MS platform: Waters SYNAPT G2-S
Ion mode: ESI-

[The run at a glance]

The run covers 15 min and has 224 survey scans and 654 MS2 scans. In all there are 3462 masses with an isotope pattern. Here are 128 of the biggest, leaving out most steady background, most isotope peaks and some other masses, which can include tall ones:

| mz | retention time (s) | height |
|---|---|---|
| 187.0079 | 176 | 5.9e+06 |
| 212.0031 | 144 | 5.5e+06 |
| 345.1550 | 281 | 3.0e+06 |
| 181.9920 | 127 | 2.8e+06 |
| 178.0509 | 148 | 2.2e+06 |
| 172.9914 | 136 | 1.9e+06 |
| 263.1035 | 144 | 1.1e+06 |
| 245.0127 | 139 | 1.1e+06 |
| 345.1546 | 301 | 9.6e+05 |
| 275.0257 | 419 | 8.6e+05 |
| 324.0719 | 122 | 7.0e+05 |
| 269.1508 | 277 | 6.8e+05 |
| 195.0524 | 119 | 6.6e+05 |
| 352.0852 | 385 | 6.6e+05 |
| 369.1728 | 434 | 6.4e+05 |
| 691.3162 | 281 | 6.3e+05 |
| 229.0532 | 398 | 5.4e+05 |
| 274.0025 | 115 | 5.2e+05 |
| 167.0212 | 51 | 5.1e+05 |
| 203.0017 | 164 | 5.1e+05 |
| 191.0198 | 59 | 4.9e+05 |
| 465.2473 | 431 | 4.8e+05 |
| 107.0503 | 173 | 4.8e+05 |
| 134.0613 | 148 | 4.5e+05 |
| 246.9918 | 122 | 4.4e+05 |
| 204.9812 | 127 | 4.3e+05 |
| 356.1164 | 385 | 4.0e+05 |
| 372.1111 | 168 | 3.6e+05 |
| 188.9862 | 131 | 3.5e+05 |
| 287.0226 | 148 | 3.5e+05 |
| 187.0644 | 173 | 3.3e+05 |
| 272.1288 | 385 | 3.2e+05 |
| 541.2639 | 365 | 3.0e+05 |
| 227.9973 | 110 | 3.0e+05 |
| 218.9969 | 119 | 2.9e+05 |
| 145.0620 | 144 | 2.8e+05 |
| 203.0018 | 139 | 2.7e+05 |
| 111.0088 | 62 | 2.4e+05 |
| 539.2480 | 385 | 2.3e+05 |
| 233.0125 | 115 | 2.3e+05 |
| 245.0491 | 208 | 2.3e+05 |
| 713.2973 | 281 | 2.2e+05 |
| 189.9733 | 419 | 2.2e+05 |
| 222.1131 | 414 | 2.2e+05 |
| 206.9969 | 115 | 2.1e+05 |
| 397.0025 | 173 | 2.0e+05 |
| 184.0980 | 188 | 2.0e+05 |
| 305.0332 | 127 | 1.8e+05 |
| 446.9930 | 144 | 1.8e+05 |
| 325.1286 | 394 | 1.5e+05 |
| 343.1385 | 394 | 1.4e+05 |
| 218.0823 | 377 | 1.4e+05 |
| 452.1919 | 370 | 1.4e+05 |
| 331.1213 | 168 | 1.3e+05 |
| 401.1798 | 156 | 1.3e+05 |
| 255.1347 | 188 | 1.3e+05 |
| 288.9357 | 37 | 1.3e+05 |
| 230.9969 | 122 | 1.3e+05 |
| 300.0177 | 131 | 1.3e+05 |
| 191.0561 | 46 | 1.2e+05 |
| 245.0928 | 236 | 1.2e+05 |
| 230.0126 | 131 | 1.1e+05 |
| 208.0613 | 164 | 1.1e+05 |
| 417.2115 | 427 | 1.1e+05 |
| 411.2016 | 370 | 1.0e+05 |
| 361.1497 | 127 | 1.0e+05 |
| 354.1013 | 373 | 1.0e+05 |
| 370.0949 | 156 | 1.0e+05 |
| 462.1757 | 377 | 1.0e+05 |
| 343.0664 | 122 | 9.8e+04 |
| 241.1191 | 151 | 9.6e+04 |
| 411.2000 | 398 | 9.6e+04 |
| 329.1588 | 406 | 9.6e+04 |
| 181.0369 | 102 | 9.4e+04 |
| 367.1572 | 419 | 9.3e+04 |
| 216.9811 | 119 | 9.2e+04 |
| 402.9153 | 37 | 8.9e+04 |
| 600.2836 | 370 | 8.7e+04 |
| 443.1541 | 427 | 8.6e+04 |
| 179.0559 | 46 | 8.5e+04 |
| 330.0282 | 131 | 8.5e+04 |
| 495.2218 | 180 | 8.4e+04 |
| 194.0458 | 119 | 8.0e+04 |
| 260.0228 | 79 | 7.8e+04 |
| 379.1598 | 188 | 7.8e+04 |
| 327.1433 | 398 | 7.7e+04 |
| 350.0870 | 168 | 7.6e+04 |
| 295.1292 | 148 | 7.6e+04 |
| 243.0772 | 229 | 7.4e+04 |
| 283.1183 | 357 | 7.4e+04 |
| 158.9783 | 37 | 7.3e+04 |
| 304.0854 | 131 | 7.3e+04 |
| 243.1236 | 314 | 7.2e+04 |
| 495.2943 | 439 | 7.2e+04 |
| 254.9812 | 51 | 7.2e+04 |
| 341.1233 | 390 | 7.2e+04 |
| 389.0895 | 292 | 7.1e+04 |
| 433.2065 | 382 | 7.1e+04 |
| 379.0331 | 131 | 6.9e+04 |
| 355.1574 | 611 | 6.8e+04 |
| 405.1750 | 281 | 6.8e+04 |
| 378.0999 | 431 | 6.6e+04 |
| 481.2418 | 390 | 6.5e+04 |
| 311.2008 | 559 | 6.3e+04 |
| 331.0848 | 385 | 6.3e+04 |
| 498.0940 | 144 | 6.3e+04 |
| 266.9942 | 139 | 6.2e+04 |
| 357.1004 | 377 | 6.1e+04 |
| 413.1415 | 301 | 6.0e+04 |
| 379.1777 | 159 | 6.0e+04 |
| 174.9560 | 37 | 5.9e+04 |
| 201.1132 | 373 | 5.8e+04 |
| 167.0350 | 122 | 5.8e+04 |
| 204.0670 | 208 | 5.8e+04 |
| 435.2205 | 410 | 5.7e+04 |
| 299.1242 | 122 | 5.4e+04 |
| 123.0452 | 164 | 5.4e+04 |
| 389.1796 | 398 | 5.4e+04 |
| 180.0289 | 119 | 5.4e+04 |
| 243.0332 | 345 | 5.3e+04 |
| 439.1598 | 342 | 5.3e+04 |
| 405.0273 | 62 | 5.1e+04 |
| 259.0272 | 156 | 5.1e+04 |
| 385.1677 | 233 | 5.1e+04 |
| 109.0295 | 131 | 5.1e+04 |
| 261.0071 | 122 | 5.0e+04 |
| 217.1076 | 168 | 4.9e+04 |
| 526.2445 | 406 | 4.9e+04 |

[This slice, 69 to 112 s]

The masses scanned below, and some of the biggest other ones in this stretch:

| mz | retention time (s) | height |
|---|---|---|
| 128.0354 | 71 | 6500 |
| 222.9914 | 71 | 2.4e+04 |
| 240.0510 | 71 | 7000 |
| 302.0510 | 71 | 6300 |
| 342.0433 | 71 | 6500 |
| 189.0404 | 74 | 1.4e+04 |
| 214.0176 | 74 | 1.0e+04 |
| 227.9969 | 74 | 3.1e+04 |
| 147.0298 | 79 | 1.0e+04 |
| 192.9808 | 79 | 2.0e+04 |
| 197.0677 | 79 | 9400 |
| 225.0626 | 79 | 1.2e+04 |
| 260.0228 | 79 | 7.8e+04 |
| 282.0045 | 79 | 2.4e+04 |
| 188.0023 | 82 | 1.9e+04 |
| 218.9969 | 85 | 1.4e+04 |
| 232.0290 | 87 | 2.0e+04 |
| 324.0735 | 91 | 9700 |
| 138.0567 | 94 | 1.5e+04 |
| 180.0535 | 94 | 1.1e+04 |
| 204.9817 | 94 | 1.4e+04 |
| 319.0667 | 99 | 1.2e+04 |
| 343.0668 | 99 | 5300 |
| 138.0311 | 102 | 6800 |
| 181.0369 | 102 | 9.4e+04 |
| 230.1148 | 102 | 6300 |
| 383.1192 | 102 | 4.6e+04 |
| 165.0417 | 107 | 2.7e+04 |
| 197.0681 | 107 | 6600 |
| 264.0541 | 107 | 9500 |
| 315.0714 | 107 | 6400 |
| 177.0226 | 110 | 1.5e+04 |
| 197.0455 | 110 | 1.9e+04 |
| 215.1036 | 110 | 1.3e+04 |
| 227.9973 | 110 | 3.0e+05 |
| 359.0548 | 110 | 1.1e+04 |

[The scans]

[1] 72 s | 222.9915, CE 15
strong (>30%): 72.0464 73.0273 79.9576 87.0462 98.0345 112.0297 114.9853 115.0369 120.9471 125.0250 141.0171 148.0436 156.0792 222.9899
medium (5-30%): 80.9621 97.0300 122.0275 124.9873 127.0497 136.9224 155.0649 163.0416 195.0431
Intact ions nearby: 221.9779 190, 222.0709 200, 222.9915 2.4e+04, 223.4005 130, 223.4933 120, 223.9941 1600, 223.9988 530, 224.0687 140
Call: Best ion formula, uncertain: C6H7O7S-. A better scan would help confirm this. Much of the strong signal is not assigned to this ion.

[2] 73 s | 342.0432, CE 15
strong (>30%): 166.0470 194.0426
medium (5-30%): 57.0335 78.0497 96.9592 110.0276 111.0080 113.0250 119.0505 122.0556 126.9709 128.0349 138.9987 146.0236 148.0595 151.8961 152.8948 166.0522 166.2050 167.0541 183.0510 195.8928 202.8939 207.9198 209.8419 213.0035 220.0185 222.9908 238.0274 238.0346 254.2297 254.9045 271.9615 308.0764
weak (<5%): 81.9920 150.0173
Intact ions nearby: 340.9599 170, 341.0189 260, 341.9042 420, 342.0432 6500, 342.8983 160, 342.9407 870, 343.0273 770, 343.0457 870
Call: No confident match or formula.

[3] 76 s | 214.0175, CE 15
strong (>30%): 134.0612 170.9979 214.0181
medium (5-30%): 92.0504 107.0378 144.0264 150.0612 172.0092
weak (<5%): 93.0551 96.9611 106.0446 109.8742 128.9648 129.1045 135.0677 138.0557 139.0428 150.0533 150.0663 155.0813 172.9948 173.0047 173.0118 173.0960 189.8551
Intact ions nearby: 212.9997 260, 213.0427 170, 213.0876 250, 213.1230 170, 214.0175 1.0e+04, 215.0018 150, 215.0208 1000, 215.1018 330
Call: Best ion formula, uncertain: C8H8NO4S-. A better scan would help confirm this.

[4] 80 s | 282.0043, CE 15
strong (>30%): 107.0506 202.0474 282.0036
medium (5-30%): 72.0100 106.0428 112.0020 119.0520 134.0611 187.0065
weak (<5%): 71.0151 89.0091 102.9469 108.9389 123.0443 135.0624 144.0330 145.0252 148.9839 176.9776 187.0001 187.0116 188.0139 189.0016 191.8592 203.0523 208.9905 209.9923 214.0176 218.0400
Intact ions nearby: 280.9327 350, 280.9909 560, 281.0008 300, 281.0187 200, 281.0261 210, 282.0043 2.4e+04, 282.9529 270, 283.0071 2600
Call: Appears at about the same time as scan 3, and together they fit one molecule, C8H9NO4S, as [M-H]- there and [M-H+HCOONa]- here. Without that clue: [M+Na-2H]- of C9H11NO6S; best candidate, uncertain: tyrosine O-sulfate, NC(Cc1ccc(OS(=O)(=O)O)cc1)C(=O)O. Estimated probability 0.70. Likely class: Carboxylic acids and derivatives. Another ion of the same compound would help confirm this.
Peaks:
71.0151: C3H3O2-
72.0100: C2H2NO2-
102.9469: NaO3S-
107.0506: C7H7O-
112.0020: C2H3NNaO3-
123.0443: C7H7O2-
134.0611: C8H8NO-
187.0065: C7H7O4S-
202.0474: C9H9NNaO3-
282.0036: C9H9NNaO6S- (precursor)

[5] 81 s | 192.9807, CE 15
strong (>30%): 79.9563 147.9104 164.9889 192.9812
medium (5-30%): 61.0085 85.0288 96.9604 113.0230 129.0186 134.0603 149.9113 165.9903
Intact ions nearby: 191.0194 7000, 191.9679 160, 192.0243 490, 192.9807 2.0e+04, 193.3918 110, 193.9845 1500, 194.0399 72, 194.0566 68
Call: Composition C5H5O6S-; not identified further. A better scan would help confirm this.

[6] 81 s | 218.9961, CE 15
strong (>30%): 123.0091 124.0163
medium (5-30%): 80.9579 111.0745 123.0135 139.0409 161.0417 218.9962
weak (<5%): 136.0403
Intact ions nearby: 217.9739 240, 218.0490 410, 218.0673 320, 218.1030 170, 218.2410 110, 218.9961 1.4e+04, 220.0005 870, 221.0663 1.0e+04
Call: Ion C7H7O6S-, likely [M-H]- of C7H8O6S; structure open. Estimated probability 0.83.
Peaks:
139.0409: C7H7O3-
218.9962: C7H7O6S- (precursor)

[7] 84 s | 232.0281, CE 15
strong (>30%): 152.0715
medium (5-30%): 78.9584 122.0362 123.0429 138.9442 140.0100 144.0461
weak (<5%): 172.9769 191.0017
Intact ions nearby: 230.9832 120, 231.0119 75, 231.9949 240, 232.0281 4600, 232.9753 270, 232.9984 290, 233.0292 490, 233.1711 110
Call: Ion C8H10NO5S-, likely [M-H]- of C8H11NO5S; structure open. Estimated probability 0.92. Likely class: Organic sulfuric acids and derivatives. A better scan would help confirm this.
Peaks:
152.0715: C8H10NO2-
191.0017: C6H7O5S-
Ranked candidates for C8H11NO5S [M-H]-:
[3-(2-amino-1-hydroxyethyl)phenyl] hydrogen sulfate, NCC(O)c1cccc(OS(=O)(=O)O)c1 (7%)
dopamine 3-O-sulfate, NCCc1ccc(O)c(OS(=O)(=O)O)c1 (7%)
dopamine 4-O-sulfate, NCCc1ccc(OS(=O)(=O)O)c(O)c1 (6%)
something else (80%)

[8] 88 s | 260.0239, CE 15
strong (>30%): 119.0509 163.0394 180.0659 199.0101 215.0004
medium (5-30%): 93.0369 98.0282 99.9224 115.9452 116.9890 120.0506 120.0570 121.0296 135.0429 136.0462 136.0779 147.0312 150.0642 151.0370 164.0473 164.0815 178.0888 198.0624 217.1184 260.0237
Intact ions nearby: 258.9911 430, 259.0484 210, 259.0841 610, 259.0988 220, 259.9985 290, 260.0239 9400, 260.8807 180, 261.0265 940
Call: Elutes with scan 4, and the two masses fit one molecule, C9H11NO6S, as [M+Na-2H]- there and [M-H]- here. Likely tyrosine O-sulfate, NC(Cc1ccc(OS(=O)(=O)O)cc1)C(=O)O (C9H11NO6S, [M-H]-). Estimated probability 0.70. Likely class: Carboxylic acids and derivatives.
Peaks:
119.0509: C8H7O-
121.0296: C7H5O2-
136.0779: C8H10NO-
147.0312: C5H7O5-
163.0394: C9H7O3-
180.0659: C9H10NO3- from *Oc1ccc(CC(N)C(=O)O)cc1
215.0004: C8H7O5S-
260.0237: C9H10NO6S- (precursor)
Ranked candidates for C9H11NO6S [M-H]-:
tyrosine O-sulfate, NC(Cc1ccc(OS(=O)(=O)O)cc1)C(=O)O (70%)
something else (30%)

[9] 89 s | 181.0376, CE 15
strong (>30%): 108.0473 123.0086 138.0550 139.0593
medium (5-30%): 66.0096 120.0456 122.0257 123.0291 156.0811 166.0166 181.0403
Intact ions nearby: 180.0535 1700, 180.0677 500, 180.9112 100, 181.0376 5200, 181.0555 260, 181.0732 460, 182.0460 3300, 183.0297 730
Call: Composition C6H5N4O3-; not identified further. A better scan would help confirm this. Much of the strong signal is not assigned to this ion.

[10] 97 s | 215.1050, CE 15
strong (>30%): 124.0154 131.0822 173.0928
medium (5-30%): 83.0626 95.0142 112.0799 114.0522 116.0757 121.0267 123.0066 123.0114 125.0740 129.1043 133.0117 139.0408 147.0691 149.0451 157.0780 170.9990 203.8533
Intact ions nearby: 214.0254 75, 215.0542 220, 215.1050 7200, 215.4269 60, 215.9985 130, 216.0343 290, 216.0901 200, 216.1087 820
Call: [M-H]- of C9H16N2O4; best candidate, uncertain: 2,5-Bis(acetylamino)pentanoic acid, CC(=O)NCCCC(NC(C)=O)C(=O)O. Estimated probability 0.54.
Peaks:
83.0626: C4H7N2-
95.0142: C5H3O2-
121.0267: C2H5N2O4-
129.1043: C6H13N2O-
131.0822: C5H11N2O2-
139.0408: C7H7O3-
173.0928: C7H13N2O3-
Ranked candidates for C9H16N2O4 [M-H]-:
2,5-Bis(acetylamino)pentanoic acid, CC(=O)NCCCC(NC(C)=O)C(=O)O (54%)
something else (46%)

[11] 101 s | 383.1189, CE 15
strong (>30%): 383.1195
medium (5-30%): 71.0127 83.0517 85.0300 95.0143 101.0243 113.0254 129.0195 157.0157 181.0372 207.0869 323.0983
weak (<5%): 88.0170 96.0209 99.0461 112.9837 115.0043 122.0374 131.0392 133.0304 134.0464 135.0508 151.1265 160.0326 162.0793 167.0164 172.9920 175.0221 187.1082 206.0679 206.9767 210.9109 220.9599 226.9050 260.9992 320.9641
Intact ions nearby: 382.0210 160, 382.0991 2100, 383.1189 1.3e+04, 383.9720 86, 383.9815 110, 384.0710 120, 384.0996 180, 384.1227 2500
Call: Best ion formula, uncertain: C14H23O12-. Estimated probability 0.57.
Peaks:
71.0127: C3H3O2-
83.0517: C5H7O-
85.0300: C4H5O2-
95.0143: C5H3O2-
99.0461: C5H7O2-
101.0243: C4H5O3-
113.0254: C5H5O3-
115.0043: C4H3O4-
129.0195: C5H5O4-
133.0304: C8H5O2-
157.0157: C6H5O5-
206.9767: C5H3O9-
207.0869: C8H15O6-
323.0983: C12H19O10-
383.1195: C14H23O12- (precursor)

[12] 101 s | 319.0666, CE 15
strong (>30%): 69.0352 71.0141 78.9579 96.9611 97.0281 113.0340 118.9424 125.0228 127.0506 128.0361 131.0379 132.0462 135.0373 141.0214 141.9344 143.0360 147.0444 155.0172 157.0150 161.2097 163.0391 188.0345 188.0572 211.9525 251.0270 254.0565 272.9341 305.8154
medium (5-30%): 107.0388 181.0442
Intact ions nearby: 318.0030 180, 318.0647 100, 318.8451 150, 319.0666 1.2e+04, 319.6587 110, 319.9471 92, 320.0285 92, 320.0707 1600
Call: Best ion formula, uncertain: C12H15O10-. A better scan would help confirm this. Much of the strong signal is not assigned to this ion.

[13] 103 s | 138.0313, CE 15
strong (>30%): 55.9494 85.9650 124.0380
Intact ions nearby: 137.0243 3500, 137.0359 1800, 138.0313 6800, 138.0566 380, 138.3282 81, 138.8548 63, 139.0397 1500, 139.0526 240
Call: Best ion formula, uncertain: C5H4N3O2-. A better scan would help confirm this. Much of the strong signal is not assigned to this ion.

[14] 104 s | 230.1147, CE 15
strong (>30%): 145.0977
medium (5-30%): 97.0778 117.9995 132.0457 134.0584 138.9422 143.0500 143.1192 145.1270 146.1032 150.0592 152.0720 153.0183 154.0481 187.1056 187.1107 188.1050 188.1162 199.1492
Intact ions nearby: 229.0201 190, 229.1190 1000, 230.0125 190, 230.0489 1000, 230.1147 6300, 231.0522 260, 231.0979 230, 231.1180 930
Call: Likely N-acetylhomocitrulline, CC(=O)NC(CCCCNC(N)=O)C(=O)O (C9H17N3O4, [M-H]-). Estimated probability 0.72.
Peaks:
97.0778: C5H9N2-
132.0457: C8H6NO-
143.1192: C7H15N2O-
145.0977: C6H13N2O2-
152.0720: C8H10NO2-
188.1050: C7H14N3O3-
Ranked candidates for C9H17N3O4 [M-H]-:
N-acetylhomocitrulline, CC(=O)NC(CCCCNC(N)=O)C(=O)O (72%)
something else (28%)

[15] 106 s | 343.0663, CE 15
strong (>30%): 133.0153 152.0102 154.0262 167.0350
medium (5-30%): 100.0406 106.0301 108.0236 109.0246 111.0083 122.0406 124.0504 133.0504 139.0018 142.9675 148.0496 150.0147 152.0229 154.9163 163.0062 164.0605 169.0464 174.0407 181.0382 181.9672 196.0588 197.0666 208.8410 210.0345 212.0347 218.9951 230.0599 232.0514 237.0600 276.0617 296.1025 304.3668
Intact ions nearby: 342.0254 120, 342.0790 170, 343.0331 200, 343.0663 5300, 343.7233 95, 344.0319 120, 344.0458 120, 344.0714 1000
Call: Best ion formula, uncertain: C14H15O10-. A better scan would help confirm this.

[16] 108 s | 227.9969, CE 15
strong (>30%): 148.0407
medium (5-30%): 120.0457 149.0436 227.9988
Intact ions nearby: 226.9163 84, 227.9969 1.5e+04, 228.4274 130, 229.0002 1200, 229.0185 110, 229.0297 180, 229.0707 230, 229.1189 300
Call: Ion C8H6NO5S-, likely [M-H]- of C8H7NO5S; structure open. A better scan would help confirm this. Estimated probability 0.72.
Peaks:
120.0457: C7H6NO-
148.0407: C8H6NO2-
227.9988: C8H6NO5S- (precursor)

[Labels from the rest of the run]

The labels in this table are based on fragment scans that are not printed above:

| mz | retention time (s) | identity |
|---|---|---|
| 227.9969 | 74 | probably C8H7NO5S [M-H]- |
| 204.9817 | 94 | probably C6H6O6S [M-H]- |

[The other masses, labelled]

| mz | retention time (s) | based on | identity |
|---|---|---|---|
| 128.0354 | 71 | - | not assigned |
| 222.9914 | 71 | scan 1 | tentatively C6H7O7S- (the spectrum may be mixed) |
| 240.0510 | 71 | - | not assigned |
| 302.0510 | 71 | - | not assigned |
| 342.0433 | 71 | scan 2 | not assigned |
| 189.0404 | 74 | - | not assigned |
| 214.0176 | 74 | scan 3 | tentatively C8H8NO4S- |
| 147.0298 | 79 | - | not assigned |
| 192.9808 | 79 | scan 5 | probably C5H5O6S- |
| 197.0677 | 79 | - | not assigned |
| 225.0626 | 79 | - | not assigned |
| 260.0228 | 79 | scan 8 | likely tyrosine O-sulfate, C9H11NO6S [M-H]- |
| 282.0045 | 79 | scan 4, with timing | probably [M+Na-2H]- of the molecule that gives 260.0228 (likely tyrosine O-sulfate) |
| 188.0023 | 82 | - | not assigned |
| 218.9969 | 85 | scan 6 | probably C7H8O6S [M-H]- |
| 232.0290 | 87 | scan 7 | probably C8H11NO5S [M-H]- |
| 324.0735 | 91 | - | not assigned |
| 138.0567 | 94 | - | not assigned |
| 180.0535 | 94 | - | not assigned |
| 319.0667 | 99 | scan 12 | tentatively C12H15O10- (the spectrum may be mixed) |
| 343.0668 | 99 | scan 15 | tentatively C14H15O10- |
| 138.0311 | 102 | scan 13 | tentatively C5H4N3O2- (the spectrum may be mixed) |
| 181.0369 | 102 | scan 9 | probably C6H5N4O3- (the spectrum may be mixed) |
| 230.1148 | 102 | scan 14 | likely N-acetylhomocitrulline, C9H17N3O4 [M-H]- |
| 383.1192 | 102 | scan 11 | tentatively C14H23O12- |
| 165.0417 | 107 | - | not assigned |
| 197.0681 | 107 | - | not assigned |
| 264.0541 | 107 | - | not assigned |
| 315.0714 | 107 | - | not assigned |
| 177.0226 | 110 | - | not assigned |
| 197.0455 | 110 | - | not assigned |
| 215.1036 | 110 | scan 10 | tentatively 2,5-Bis(acetylamino)pentanoic acid, C9H16N2O4 [M-H]- |
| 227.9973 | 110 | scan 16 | probably C8H7NO5S [M-H]- |
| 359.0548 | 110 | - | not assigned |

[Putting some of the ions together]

- At 79 s, 2 masses probably come from one molecule, likely tyrosine O-sulfate (C9H11NO6S): 260.0228 [M-H]- and 282.0045 [M+Na-2H]-.